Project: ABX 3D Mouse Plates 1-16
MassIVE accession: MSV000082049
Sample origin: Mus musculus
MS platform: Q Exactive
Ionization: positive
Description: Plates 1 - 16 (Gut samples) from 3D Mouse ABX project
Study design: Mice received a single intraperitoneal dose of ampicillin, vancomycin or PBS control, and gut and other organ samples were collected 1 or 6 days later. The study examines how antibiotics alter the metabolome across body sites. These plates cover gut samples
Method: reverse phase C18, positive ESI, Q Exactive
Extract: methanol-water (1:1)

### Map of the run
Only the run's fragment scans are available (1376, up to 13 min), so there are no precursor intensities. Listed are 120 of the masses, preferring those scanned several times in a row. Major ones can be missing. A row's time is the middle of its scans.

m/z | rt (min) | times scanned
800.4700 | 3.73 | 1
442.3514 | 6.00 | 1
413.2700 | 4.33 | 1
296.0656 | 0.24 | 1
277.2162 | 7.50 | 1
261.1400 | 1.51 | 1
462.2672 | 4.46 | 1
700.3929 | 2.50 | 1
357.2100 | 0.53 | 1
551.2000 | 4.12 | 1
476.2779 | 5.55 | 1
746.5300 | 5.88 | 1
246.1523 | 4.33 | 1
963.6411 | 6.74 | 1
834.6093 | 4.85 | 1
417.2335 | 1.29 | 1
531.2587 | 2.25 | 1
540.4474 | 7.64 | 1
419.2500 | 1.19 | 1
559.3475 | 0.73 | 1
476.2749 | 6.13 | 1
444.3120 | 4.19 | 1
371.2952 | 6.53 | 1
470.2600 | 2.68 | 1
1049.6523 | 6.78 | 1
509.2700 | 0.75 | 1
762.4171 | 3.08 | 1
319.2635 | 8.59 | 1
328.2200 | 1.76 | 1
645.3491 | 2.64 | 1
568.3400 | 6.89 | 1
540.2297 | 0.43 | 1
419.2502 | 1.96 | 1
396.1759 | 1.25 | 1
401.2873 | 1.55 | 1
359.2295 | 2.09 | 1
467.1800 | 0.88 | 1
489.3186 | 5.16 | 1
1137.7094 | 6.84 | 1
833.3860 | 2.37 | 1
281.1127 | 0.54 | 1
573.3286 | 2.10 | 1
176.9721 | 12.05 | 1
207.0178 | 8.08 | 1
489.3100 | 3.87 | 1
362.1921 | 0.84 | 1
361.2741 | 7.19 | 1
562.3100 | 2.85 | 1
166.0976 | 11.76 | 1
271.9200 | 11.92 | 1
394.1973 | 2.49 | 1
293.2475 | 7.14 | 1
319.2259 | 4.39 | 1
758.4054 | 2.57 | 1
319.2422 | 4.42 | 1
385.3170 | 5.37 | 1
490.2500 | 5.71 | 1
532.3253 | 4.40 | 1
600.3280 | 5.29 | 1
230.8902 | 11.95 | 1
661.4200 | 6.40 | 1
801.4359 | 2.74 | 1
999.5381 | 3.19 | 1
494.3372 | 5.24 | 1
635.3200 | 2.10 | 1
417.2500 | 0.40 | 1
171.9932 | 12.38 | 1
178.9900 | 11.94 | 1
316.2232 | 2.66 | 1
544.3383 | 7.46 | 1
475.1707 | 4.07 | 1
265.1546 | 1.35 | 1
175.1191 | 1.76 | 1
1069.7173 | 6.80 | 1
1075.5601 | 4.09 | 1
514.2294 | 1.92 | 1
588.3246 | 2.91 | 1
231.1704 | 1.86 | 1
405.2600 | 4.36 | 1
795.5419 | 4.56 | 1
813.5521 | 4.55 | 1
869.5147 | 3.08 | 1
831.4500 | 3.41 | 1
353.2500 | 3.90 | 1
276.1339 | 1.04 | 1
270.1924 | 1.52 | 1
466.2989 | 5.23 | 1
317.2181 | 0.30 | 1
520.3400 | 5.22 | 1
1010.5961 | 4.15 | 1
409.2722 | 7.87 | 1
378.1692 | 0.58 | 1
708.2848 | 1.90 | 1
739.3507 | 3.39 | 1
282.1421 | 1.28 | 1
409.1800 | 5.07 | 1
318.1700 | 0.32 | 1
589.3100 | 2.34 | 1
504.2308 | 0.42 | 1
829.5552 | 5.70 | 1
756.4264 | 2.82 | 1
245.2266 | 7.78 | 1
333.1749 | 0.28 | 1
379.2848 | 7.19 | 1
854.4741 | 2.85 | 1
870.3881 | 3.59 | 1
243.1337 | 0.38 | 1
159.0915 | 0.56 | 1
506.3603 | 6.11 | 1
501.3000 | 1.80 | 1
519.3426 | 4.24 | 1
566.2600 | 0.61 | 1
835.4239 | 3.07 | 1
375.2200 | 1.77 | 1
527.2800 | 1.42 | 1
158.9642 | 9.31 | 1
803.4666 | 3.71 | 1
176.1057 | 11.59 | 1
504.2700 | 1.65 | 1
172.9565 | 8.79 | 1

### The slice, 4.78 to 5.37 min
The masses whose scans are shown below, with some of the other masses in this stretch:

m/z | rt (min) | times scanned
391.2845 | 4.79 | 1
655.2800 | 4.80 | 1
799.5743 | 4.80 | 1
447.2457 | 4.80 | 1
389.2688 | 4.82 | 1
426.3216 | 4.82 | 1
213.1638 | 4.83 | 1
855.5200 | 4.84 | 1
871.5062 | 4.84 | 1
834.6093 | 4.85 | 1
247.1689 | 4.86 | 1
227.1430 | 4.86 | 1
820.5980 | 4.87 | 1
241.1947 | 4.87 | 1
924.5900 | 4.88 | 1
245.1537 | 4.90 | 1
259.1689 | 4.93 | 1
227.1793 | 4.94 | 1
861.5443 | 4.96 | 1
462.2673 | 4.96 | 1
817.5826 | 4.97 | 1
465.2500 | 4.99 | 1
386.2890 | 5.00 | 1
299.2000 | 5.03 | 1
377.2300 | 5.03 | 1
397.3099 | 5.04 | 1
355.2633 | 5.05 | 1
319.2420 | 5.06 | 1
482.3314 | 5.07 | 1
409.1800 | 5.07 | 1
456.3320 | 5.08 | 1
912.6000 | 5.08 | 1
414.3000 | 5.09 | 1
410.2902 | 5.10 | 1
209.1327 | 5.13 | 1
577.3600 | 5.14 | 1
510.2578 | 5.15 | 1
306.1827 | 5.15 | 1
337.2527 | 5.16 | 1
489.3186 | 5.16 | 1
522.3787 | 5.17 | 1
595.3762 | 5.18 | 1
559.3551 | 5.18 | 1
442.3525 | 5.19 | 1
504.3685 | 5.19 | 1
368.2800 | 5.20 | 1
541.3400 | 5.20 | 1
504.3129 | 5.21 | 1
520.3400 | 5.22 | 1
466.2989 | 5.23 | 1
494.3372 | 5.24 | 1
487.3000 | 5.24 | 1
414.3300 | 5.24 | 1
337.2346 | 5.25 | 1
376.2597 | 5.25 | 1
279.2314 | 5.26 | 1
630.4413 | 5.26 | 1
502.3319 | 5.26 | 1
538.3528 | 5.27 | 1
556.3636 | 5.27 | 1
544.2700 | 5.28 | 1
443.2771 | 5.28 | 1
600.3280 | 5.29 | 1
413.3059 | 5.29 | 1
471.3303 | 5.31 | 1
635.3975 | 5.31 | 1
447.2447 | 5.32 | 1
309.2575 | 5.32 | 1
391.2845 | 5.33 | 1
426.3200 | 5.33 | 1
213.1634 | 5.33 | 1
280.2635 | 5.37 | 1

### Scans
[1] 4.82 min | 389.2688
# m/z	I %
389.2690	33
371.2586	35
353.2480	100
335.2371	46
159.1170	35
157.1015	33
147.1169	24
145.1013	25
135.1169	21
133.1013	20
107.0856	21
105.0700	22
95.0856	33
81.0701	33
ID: Assigned product ions: 353.2480 C24H33O2+, 335.2371 C24H31O+. Likely formula C24H40O6 ([M+H-2H2O]+, ion C24H37O4+). Class: Steroids and steroid derivatives.
Ranked candidates: 3beta,7alpha,12alpha-Trihydroxychol-5-en-24-oic Acid, CC(CCC(=O)O)C1CCC2C3C(O)C=C4CC(O)CCC4(C)C3CC(O)C12C as [M+H-H2O]+ (11%); CC(CCC(=O)O)C1CCC2C3C(O)C(O)C4CC(O)CCC4(C)C3CC(O)C12C as [M+H-2H2O]+ (5%); CC(CCC(=O)O)C1CCC2C3C(=O)C(O)C4CC(O)CCC4(C)C3CCC12C as [M+H-H2O]+ (4%); none of these (80%)

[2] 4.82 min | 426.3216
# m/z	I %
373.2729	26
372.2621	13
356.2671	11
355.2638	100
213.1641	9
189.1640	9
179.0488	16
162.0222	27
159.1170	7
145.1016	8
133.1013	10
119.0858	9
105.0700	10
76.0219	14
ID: [M+NH4]+ of C24H40O5. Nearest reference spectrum cholic acid, CC(CCC(=O)O)C1CCC2C3C(O)CC4CC(O)CCC4(C)C3CC(O)C12C; the fit is partial, so an isomer is as likely. Belongs to Lipids and lipid-like molecules > Steroids and steroid derivatives.

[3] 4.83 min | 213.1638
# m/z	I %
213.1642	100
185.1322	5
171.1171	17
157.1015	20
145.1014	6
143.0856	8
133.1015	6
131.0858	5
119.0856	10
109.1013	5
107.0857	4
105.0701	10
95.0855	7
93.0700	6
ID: Fragment formulas: 171.1171 C13H15+, 157.1015 C12H13+, 119.0856 C9H11+. Ion formula C16H21+; adduct and structure open.

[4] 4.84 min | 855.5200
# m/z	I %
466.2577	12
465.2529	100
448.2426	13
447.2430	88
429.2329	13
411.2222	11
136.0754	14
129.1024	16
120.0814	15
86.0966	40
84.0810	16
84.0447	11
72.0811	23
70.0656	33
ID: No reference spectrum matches. No formula scored well. Small ions: 120.0814 C8H10N+, 86.0966 C5H12N+, 84.0810 C5H10N+, 72.0811 C4H10N+, 70.0656 C4H8N+.

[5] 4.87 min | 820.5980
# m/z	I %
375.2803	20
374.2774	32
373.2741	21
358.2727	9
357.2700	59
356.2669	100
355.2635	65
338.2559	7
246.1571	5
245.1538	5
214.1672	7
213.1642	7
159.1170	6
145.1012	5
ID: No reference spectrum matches. No formula scored well. Small ions: 159.1170 C12H15+, 145.1012 C11H13+.

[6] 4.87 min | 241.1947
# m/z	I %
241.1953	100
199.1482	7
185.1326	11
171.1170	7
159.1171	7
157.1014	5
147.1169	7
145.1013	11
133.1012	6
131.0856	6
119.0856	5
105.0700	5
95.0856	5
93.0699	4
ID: Peaks explained: 199.1482 C15H19+, 185.1326 C14H17+, 171.1170 C13H15+, 159.1171 C12H15+, 147.1169 C11H15+, 145.1013 C11H13+. Likely formula C18H28O2 ([M+H-2H2O]+, ion C18H25+).
Ranked candidates: 19 norandrosterone, CC12CCC3C4CCC(O)CC4CCC3C1CCC2=O as [M+H-2H2O]+ (26%); CC1=C2CCC3C4=C(CCC3C2CC1)CC(O)CC4 as [M+H-H2O]+ (8%); CC12CCC3C4=C(CCCC4)CCC3C1CCC2=O as [M+H-H2O]+ (3%); none of these (63%)

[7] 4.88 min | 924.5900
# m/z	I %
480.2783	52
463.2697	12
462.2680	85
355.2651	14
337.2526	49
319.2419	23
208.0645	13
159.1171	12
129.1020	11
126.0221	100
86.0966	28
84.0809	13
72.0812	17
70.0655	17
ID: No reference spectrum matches. No formula scored well. Small ions: 159.1171 C12H15+, 86.0966 C5H12N+, 84.0809 C5H10N+, 72.0812 C4H10N+, 70.0655 C4H8N+.

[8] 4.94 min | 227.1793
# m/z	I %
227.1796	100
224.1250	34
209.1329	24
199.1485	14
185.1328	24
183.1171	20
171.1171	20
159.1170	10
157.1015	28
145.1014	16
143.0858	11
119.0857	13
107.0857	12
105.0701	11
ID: Tentative composition C17H23+.

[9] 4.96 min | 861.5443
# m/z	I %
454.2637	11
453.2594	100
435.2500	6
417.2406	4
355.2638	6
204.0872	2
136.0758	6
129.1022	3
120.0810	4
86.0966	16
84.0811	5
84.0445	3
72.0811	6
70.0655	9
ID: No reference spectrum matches. No formula scored well. Small ions: 136.0758 C8H10NO+, 86.0966 C5H12N+, 72.0811 C4H10N+, 70.0655 C4H8N+.

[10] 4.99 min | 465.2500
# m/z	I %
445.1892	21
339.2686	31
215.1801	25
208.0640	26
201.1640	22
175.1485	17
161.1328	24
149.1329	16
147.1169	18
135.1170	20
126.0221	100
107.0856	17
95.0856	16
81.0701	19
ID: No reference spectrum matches. Formula candidates: C26H33N4O4+, score 0.40. Small ions: 161.1328 C12H17+, 147.1169 C11H15+, 135.1170 C10H15+, 107.0856 C8H11+, 81.0701 C6H9+.

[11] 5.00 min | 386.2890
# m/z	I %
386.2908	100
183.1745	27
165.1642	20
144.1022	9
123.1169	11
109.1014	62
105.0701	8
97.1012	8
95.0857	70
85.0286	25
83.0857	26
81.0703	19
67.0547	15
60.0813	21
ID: Fragment formulas: 183.1745 C12H23O+, 109.1014 C8H13+, 95.0857 C7H11+. Likely formula C21H39NO5 ([M+H]+, ion C21H40NO5+).

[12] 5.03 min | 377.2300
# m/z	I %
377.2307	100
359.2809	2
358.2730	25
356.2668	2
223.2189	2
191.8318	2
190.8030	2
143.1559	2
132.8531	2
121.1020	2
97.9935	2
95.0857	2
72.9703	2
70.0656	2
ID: Tentative composition C20H34NaO5+. Another ion of the same compound would help confirm this.

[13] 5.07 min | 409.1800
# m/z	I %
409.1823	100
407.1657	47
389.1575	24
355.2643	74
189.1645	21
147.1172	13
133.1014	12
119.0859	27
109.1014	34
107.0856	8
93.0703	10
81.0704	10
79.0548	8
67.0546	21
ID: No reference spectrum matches. No formula scored well. Small ions: 147.1172 C11H15+, 133.1014 C10H13+, 119.0859 C9H11+, 109.1014 C8H13+, 67.0546 C5H7+.

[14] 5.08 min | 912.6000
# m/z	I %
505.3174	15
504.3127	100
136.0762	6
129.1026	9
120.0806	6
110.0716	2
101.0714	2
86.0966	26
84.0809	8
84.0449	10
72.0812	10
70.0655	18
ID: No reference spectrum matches. No formula scored well. Small ions: 86.0966 C5H12N+, 84.0809 C5H10N+, 84.0449 C4H6NO+, 72.0812 C4H10N+, 70.0655 C4H8N+.

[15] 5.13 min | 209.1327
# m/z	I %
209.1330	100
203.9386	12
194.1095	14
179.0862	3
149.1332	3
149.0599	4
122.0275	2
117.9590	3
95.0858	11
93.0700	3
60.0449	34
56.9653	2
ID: Tentative composition C16H17+. A better scan would help confirm this.

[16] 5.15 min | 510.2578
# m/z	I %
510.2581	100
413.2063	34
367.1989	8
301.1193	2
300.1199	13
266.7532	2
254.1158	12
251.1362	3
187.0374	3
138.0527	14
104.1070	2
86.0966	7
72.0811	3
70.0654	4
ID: Assigned product ions: 367.1989 C20H28N2NaO3+, 254.1158 C14H17NNaO2+, 251.1362 C11H20N2NaO3+, 138.0527 C5H9NNaO2+, 86.0966 C5H12N+, 70.0654 C4H8N+. Likely formula C26H37N3O6 ([M+Na]+, ion C26H37N3NaO6+).

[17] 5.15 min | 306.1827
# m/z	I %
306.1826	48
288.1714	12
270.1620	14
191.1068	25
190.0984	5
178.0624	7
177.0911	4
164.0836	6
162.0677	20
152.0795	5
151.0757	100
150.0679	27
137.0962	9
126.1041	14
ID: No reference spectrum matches. Formula candidates: C14H29NO4P+, score 0.21. Losses from the precursor: H2O to 288.1714, 2 H2O to 270.1620. Small ions: 137.0962 C9H13O+.

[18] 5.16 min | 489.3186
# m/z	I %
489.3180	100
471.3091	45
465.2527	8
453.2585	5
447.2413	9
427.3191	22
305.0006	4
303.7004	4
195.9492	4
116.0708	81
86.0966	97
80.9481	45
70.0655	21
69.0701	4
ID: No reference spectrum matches. No formula scored well. Losses from the precursor: H2O to 471.3091. Small ions: 116.0708 C5H10NO2+, 86.0966 C5H12N+, 70.0655 C4H8N+.

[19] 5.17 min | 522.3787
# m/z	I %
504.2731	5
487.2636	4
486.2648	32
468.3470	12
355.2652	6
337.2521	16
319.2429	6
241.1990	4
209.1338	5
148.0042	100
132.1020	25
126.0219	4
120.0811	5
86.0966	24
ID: Ion formula C30H52NO6+; adduct and structure open. A better scan would help confirm this.

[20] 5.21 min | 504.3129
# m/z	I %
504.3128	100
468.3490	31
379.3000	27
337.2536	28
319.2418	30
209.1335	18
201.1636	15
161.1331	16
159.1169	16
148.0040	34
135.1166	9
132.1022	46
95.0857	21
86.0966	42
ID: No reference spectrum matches. No formula scored well. Small ions: 161.1331 C12H17+, 159.1169 C12H15+, 132.1022 C6H14NO2+, 95.0857 C7H11+, 86.0966 C5H12N+.

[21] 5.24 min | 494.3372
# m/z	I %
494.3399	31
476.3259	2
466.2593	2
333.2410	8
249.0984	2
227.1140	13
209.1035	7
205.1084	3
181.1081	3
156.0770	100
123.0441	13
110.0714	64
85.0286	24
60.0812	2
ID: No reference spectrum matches. No formula scored well. Small ions: 156.0770 C6H10N3O2+, 123.0441 C7H7O2+, 110.0714 C5H8N3+, 85.0286 C4H5O2+.

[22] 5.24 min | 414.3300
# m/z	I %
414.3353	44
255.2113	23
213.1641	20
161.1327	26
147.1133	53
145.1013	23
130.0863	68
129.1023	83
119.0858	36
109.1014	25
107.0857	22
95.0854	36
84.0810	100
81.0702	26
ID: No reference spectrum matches. No formula scored well. Small ions: 147.1133 C6H15N2O2+, 130.0863 C6H12NO2+, 119.0858 C9H11+, 95.0854 C7H11+, 84.0810 C5H10N+.

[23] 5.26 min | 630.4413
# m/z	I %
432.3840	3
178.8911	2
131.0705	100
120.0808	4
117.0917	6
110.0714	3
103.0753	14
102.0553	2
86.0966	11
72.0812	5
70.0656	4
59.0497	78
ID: Fragment formulas: 131.0705 C6H11O3+, 59.0497 C3H7O+. Tentative composition C30H64NO12+.
Ranked candidates for C30H60O12 [M+NH4]+: CC(O)COC(C)COC(C)COC(C)COC(C)COC(C)COC(C)COC(C)COC(C)COC(C)C(=O)O (in silico) (7%); CC(O)COC(C)COC(C)COC(C)COC(C)COC(C)COC(C)COC(C)COC(C)COCCC(=O)O (4%); none of these (89%)

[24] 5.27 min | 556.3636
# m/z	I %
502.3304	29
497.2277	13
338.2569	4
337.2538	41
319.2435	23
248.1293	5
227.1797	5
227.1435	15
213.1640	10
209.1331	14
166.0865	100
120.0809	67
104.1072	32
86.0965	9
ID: Marker ions: 120.0809 phenylalanine immonium. Tentative: Phe-CA (C33H49NO6, [M+H]+), CC(CCC(=O)NC(Cc1ccccc1)C(=O)O)C1CCC2C3C(O)CC4CC(O)CCC4(C)C3CC(O)C12C, or a close isomer. The isomer Phe-gMCA (CC(CCC(=O)NC(Cc1ccccc1)C(=O)O)C1CCC2C3C(O)C(O)C4CC(O)CCC4(C)C3CCC12C) fits about as well.

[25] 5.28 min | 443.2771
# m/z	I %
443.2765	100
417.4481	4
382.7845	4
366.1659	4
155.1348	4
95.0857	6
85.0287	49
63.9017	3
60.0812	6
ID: Tentative composition C25H40NaO5+. A better scan would help confirm this.

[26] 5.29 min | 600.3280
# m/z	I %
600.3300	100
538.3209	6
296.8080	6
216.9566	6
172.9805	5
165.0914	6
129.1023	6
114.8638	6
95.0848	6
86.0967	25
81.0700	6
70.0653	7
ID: Elutes with scan 24, and the two masses fit one molecule, C33H49NO6, as [M+H]+ there and [M+2Na-H]+ here. Without that clue: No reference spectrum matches. No formula scored well. Small ions: 86.0967 C5H12N+, 81.0700 C6H9+, 70.0653 C4H8N+.

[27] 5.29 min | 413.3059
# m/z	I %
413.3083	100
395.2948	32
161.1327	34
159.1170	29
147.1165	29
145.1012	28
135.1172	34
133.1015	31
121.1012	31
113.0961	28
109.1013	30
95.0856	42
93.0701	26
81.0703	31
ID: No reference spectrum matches. No formula scored well. Losses from the precursor: H2O to 395.2948. Small ions: 161.1327 C12H17+, 135.1172 C10H15+, 121.1012 C9H13+, 95.0856 C7H11+, 81.0703 C6H9+.

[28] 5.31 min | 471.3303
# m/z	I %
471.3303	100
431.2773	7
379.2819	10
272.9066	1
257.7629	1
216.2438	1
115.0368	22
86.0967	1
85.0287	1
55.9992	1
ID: Fragment formulas: 379.2819 C21H40NaO4+, 115.0368 C3H8NaO3+. Likely formula C24H48O7 ([M+Na]+, ion C24H48NaO7+).

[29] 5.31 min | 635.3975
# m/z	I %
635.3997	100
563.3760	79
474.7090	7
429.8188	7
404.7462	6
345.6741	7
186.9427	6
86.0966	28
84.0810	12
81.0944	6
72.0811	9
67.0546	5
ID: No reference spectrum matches. No formula scored well. Small ions: 86.0966 C5H12N+, 84.0810 C5H10N+, 72.0811 C4H10N+, 67.0546 C5H7+.

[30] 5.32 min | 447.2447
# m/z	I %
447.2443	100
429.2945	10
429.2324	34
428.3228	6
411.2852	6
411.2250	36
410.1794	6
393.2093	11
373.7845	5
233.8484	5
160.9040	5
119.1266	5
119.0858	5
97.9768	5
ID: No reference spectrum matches. No formula scored well. Losses from the precursor: 2 H2O to 411.2250. Small ions: 119.0858 C9H11+.

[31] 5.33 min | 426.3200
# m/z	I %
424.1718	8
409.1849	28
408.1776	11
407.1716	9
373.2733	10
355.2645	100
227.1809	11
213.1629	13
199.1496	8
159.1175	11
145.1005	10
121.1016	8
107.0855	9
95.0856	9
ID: Peaks explained: 355.2645 C24H35O2+, 159.1175 C12H15+. [M+NH4]+ of C24H40O5; probably cholic acid, CC(CCC(=O)O)C1CCC2C3C(O)CC4CC(O)CCC4(C)C3CC(O)C12C or a near isomer. Class: Steroids and steroid derivatives.
Ranked candidates for C24H40O5 [M+NH4]+: cholic acid, CC(CCC(=O)O)C1CCC2C3C(O)CC4CC(O)CCC4(C)C3CC(O)C12C (37%); 6a,12a-Dihydroxylithocholic acid, CC(CCC(=O)O)C1CCC2C3CC(O)C4CC(O)CCC4(C)C3CC(O)C12C (5%); avicholic acid, CC(CCC(=O)O)C1C(O)CC2C3C(O)CC4CC(O)CCC4(C)C3CCC21C (4%); none of these (54%)

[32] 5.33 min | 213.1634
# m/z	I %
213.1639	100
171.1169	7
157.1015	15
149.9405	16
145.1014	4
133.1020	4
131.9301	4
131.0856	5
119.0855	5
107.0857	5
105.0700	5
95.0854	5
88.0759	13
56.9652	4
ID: Assigned ions: 171.1169 C13H15+, 157.1015 C12H13+, 119.0855 C9H11+, 105.0700 C8H9+. Ion formula C16H21+; adduct and structure open.
Ranked candidates for C16H22O [M+H-H2O]+: 1,1,4a-trimethyl-3,4,9,9a-tetrahydro-2H-fluoren-9-ol, CC1(C)CCCC2(C)c3ccccc3C(O)C12 (5%); 1,4a-dimethyl-2,3,4,9,10,10a-hexahydrophenanthren-1-ol, CC1(O)CCCC2(C)c3ccccc3CCC12 (5%); 2,4a-dimethyl-1,3,4,9,10,10a-hexahydrophenanthren-2-ol, CC1(O)CCC2(C)c3ccccc3CCC2C1 (5%); none of these (85%)

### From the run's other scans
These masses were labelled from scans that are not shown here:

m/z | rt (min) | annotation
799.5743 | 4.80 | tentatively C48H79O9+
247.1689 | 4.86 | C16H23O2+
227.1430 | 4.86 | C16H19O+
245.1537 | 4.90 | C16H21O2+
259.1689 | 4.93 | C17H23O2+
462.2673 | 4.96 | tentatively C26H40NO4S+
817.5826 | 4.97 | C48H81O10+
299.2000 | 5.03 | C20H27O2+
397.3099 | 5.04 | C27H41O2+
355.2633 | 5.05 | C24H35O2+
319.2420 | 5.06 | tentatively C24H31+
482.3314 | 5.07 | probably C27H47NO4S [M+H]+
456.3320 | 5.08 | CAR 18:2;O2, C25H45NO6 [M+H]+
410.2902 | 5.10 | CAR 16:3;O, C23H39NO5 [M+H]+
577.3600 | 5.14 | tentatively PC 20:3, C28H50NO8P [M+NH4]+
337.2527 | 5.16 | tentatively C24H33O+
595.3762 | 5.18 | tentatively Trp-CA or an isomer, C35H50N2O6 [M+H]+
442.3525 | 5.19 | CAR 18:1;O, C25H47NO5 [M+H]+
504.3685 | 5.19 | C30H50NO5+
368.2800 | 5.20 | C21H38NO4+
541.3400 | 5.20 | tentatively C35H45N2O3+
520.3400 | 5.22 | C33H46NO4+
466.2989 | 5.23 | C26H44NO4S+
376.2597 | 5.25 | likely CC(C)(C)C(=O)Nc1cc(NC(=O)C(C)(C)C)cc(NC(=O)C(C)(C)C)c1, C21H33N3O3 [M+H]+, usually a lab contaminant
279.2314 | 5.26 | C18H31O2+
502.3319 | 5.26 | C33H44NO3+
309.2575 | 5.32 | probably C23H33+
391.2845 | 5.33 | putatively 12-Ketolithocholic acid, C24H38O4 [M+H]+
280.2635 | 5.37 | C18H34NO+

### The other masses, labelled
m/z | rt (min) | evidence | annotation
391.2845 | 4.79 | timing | probably [M+H-H2O]+ of the molecule that gives 426.3216 (tentatively cholic acid or an isomer)
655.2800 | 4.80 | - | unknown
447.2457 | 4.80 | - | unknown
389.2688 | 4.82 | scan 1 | probably C24H40O6 [M+H-2H2O]+
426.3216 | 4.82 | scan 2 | tentatively cholic acid or an isomer, C24H40O5 [M+NH4]+
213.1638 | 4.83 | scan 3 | C16H21+
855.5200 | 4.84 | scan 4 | unknown
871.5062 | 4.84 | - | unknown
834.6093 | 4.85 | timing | probably [2M+NH4]+ of the molecule that gives 426.3216 (tentatively cholic acid or an isomer)
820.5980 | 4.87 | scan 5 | unknown
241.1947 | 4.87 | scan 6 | probably C18H28O2 [M+H-2H2O]+
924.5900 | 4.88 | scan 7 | unknown
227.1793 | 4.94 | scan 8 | tentatively C17H23+
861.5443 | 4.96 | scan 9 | unknown
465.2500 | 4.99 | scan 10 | unknown
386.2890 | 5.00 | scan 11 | probably C21H39NO5 [M+H]+
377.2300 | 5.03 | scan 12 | tentatively C20H34NaO5+
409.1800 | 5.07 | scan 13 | unknown
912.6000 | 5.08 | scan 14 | unknown
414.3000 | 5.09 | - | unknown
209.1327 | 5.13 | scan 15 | tentatively C16H17+
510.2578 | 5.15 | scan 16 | probably C26H37N3O6 [M+Na]+
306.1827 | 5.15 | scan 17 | unknown
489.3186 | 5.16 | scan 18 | unknown
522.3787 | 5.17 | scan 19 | probably C30H52NO6+
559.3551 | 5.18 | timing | probably [M+H-2H2O]+ of the molecule that gives 595.3762 (tentatively Trp-CA or an isomer)
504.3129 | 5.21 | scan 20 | unknown
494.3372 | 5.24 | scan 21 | unknown
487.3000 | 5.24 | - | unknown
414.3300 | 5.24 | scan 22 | unknown
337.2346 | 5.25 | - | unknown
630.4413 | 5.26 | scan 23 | tentatively C30H64NO12+
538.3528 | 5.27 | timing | probably [M+H-H2O]+ of the molecule that gives 556.3636 (tentatively Phe-CA or an isomer)
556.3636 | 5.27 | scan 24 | tentatively Phe-CA or an isomer, C33H49NO6 [M+H]+
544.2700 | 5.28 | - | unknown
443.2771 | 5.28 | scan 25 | tentatively C25H40NaO5+
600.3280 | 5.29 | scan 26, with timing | probably [M+2Na-H]+ of the molecule that gives 556.3636 (tentatively Phe-CA or an isomer)
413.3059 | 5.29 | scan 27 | unknown
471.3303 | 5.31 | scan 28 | probably C24H48O7 [M+Na]+
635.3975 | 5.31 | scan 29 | unknown
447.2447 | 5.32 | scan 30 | unknown
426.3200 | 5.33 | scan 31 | likely cholic acid or an isomer, C24H40O5 [M+NH4]+
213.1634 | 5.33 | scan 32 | C16H21+

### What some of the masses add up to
- At 4.82 min, 3 masses probably come from one molecule, tentatively cholic acid or an isomer (C24H40O5): 426.3216 [M+NH4]+, 391.2845 [M+H-H2O]+ and 834.6093 [2M+NH4]+.
- At 5.18 min, 2 masses probably come from one molecule, tentatively Trp-CA or an isomer (C35H50N2O6): 595.3762 [M+H]+ and 559.3551 [M+H-2H2O]+.
- At 5.27 min, 3 masses probably come from one molecule, tentatively Phe-CA or an isomer (C33H49NO6): 556.3636 [M+H]+, 538.3528 [M+H-H2O]+ and 600.3280 [M+2Na-H]+.